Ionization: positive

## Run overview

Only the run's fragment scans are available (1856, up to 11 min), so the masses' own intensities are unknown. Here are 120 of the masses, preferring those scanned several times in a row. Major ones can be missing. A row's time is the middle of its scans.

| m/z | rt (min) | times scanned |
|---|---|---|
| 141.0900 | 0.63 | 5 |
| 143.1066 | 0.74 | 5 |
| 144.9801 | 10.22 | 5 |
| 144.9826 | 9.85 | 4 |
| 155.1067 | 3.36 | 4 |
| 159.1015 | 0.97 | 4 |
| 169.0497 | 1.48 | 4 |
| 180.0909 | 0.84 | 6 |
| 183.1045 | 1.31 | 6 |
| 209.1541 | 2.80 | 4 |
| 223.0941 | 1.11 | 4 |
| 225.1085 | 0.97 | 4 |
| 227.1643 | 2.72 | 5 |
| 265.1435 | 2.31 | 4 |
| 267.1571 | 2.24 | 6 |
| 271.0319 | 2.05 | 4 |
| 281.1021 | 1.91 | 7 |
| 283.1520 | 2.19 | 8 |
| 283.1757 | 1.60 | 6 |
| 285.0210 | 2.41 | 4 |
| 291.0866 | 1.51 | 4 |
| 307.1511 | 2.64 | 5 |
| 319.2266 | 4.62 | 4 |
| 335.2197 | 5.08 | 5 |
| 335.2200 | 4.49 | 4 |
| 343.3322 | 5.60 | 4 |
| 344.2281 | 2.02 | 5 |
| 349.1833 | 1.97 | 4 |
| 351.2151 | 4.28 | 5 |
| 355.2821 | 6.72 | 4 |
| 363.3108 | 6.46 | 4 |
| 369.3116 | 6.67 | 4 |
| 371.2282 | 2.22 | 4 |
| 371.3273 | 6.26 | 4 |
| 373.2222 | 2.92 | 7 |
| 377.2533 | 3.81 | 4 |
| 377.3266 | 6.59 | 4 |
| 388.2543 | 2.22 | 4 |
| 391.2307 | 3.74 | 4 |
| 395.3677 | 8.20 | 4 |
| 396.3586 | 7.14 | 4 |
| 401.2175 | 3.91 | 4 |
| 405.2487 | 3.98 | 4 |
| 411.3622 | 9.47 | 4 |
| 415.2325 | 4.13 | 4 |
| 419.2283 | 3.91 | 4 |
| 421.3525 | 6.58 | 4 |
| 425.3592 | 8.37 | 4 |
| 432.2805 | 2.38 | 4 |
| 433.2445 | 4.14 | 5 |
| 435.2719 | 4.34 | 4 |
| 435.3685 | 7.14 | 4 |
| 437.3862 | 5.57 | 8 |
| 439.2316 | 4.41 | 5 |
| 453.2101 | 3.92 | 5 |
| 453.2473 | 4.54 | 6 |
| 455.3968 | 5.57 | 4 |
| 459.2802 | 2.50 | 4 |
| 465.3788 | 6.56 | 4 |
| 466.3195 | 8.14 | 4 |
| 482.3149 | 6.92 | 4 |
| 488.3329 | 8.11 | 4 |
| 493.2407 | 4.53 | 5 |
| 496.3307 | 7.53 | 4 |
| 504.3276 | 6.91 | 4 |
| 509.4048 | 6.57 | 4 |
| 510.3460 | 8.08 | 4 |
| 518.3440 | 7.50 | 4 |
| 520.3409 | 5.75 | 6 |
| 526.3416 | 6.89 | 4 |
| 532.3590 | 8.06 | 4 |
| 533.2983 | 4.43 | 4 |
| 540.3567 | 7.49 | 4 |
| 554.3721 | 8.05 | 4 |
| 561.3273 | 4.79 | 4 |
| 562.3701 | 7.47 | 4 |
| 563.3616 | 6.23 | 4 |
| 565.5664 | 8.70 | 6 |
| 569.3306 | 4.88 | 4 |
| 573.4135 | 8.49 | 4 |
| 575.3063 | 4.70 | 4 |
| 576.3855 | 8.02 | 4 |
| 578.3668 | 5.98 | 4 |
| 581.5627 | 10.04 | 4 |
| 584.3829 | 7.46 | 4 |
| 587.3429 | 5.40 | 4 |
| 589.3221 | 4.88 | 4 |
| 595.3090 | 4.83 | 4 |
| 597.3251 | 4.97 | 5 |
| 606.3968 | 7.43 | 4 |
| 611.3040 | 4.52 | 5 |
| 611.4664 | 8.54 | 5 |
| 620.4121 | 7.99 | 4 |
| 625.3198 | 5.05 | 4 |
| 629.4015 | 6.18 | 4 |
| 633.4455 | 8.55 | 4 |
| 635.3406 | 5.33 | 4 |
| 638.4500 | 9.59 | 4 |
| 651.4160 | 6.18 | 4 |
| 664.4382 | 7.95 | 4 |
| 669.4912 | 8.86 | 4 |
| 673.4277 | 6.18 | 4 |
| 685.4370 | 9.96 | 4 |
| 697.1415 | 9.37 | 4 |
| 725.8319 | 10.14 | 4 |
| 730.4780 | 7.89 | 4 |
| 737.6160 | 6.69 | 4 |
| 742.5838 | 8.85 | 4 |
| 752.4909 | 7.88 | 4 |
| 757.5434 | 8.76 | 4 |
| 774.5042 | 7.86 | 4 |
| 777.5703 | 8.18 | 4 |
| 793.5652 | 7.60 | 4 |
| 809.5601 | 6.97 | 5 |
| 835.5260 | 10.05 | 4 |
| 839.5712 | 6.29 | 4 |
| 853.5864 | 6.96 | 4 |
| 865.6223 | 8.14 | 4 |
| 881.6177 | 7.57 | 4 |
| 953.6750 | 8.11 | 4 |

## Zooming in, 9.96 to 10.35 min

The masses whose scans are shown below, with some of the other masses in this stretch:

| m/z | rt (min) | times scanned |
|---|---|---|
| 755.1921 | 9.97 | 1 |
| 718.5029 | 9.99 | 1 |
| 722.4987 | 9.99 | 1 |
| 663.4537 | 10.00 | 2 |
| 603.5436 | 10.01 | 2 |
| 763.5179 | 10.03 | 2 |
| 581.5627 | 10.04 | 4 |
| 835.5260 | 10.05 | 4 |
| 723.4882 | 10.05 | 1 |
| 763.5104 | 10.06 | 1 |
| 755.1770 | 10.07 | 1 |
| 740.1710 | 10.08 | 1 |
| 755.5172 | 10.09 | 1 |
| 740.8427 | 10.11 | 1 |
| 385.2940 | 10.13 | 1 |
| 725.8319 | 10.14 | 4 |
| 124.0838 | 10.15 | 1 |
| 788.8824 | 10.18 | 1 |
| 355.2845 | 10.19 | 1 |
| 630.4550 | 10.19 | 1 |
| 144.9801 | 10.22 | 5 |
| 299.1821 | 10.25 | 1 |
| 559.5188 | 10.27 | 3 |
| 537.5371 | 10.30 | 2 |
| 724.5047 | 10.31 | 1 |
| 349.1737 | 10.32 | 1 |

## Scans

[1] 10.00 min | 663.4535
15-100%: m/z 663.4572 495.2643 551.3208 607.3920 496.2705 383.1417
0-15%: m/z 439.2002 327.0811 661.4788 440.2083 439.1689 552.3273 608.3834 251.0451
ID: Ion formula C42H64O4P+; adduct and structure open. A better scan would help confirm this.

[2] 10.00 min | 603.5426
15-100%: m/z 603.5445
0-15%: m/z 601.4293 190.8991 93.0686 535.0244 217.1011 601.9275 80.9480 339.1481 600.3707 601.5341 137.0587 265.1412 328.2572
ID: Ion formula probably C36H72N2NaO3+. Another ion of the same compound would help confirm this.

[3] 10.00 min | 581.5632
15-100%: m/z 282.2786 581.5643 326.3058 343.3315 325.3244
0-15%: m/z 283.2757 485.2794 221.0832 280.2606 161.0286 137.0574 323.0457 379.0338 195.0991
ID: Ion formula C36H73N2O3+; adduct and structure open. A better scan would help confirm this.
Peak formulas, by exact mass: 282.2786: C18H36NO+ | 283.2757: C17H35N2O+ | 326.3058: C20H40NO2+ | 343.3315: C20H43N2O2+ | 581.5643: precursor

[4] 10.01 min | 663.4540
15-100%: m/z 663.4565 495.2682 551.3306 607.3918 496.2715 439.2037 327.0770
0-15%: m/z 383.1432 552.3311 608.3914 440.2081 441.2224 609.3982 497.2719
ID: Likely Tris(2,4-di-tert-butylphenyl)phosphate, CC(C)(C)c1ccc(OP(=O)(Oc2ccc(C(C)(C)C)cc2C(C)(C)C)Oc2ccc(C(C)(C)C)cc2C(C)(C)C)c(C(C)(C)C)c1 (C42H63O4P, [M+H]+).
Peak formulas, by exact mass: 327.0770: C18H16O4P+ | 439.2037: C26H32O4P+ | 495.2682: C30H40O4P+ | 551.3306: C34H48O4P+ | 607.3918: C38H56O4P+ (C4H8 lost) | 663.4565: precursor
Ranked candidates for C42H63O4P [M+H]+: Tris(2,4-di-tert-butylphenyl)phosphate, CC(C)(C)c1ccc(OP(=O)(Oc2ccc(C(C)(C)C)cc2C(C)(C)C)Oc2ccc(C(C)(C)C)cc2C(C)(C)C)c(C(C)(C)C)c1: 81% | other: 19%

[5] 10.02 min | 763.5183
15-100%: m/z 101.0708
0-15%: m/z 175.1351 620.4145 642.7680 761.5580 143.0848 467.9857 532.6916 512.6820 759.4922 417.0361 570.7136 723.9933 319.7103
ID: Fragments with one fitting formula: 101.0708 C4H9N2O+. No formula scored well. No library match.

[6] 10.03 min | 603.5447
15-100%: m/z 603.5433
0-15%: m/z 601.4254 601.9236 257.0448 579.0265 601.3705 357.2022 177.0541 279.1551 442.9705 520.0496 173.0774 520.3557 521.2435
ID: Ion formula probably C36H72N2NaO3+. Another ion of the same compound would help confirm this.

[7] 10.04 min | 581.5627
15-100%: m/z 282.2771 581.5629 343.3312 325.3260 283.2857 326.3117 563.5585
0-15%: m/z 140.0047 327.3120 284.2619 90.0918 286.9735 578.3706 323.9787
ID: Ion formula probably C36H73N2O3+. A better scan would help confirm this.

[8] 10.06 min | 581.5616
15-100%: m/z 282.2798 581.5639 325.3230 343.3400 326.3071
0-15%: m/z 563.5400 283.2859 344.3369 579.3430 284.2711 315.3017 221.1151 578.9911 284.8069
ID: Ion formula probably C36H73N2O3+.
Peak formulas, by exact mass: 282.2798: C18H36NO+ | 315.3017: C18H39N2O2+ | 325.3230: C20H41N2O+ | 581.5639: precursor

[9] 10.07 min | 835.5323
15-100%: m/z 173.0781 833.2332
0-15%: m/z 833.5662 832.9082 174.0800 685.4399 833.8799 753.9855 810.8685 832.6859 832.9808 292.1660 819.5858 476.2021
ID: Ion formula probably C48H76NaO10+.
Peak formulas, by exact mass: 173.0781: C6H14NaO4+

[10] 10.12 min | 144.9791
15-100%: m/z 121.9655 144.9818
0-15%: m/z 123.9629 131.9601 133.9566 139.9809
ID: Likely inorganic or metal-containing ion. A better scan would help confirm this.

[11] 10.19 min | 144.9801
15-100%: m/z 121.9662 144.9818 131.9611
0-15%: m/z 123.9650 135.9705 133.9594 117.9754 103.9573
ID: Likely inorganic or metal-containing ion.

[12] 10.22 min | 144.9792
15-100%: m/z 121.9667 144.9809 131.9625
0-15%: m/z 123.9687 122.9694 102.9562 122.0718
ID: Likely inorganic or metal-containing ion.

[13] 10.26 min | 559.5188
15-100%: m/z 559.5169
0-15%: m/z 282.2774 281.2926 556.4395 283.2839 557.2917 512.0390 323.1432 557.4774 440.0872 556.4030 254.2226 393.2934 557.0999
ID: Ion formula probably C34H68N2NaO2+. Another ion of the same compound would help confirm this.

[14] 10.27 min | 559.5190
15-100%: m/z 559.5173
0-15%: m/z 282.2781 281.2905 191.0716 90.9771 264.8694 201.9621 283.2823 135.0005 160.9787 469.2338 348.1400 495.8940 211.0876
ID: Ion formula probably C34H68N2NaO2+. Another ion of the same compound would help confirm this.

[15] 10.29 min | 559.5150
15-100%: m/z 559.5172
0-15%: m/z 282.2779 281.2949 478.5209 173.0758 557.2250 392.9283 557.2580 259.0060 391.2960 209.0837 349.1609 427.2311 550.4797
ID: Ion formula probably C34H68N2NaO2+. Another ion of the same compound would help confirm this.

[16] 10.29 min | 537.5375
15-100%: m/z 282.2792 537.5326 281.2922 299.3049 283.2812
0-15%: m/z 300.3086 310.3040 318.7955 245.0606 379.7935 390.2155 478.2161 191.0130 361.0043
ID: Ion formula probably C34H69N2O2+. A better scan would help confirm this.
Peak formulas, by exact mass: 282.2792: C18H36NO+ | 299.3049: C18H39N2O+ | 537.5326: precursor
Ranked candidates for C34H68N2O2 [M+H]+: N-[2-(hexadecanoylamino)ethyl]hexadecanamide, CCCCCCCCCCCCCCCC(=O)NCCNC(=O)CCCCCCCCCCCCCCC: 31% | 2-hexyl-N-[2-(2-hexyldecanoylamino)ethyl]decanamide, CCCCCCCCC(CCCCCC)C(=O)NCCNC(=O)C(CCCCCC)CCCCCCCC: 5% | other: 64%

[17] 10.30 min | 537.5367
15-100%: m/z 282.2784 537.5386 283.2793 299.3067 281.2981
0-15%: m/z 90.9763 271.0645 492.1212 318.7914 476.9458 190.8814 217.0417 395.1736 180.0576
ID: Tentatively N-[2-(hexadecanoylamino)ethyl]hexadecanamide, CCCCCCCCCCCCCCCC(=O)NCCNC(=O)CCCCCCCCCCCCCCC or a related isomer (C34H68N2O2, [M+H]+). Likely class: Fatty Acyls.
Peak formulas, by exact mass: 282.2784: C18H36NO+ | 299.3067: C18H39N2O+ | 537.5386: precursor

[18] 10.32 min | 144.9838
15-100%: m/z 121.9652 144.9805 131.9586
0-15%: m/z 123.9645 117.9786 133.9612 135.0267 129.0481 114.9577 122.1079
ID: Likely inorganic or metal-containing ion.

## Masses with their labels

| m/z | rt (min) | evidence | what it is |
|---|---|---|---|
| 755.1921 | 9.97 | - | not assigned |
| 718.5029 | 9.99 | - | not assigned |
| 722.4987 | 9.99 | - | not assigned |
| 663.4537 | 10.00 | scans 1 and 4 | likely Tris(2,4-di-tert-butylphenyl)phosphate, C42H63O4P [M+H]+, usually a lab contaminant |
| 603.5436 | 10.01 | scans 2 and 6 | tentatively C36H72N2NaO3+ |
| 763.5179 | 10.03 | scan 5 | not assigned |
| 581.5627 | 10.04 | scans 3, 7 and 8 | probably C36H73N2O3+ |
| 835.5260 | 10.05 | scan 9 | tentatively C48H76NaO10+ |
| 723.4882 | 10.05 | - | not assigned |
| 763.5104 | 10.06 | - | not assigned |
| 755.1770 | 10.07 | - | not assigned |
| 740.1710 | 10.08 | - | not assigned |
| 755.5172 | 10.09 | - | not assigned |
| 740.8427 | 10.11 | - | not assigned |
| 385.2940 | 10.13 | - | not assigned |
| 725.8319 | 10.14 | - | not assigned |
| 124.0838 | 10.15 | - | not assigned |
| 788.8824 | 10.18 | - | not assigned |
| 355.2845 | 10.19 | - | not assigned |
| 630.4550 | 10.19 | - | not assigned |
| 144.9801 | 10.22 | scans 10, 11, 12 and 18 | probably an inorganic or metal-containing ion |
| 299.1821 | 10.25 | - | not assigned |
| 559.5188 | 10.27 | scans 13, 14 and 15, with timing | probably [M+Na]+ of the molecule that gives 537.5371 (tentatively N-[2-(hexadecanoylamino)ethyl]hexadecanamide or an isomer), usually a lab contaminant |
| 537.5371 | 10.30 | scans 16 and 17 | tentatively N-[2-(hexadecanoylamino)ethyl]hexadecanamide or an isomer, C34H68N2O2 [M+H]+, usually a lab contaminant |
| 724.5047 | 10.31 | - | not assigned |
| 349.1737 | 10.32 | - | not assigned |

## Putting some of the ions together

- At 10.30 min, 2 masses probably come from one molecule, tentatively N-[2-(hexadecanoylamino)ethyl]hexadecanamide or an isomer (C34H68N2O2), usually a lab contaminant: 537.5371 [M+H]+ and 559.5188 [M+Na]+.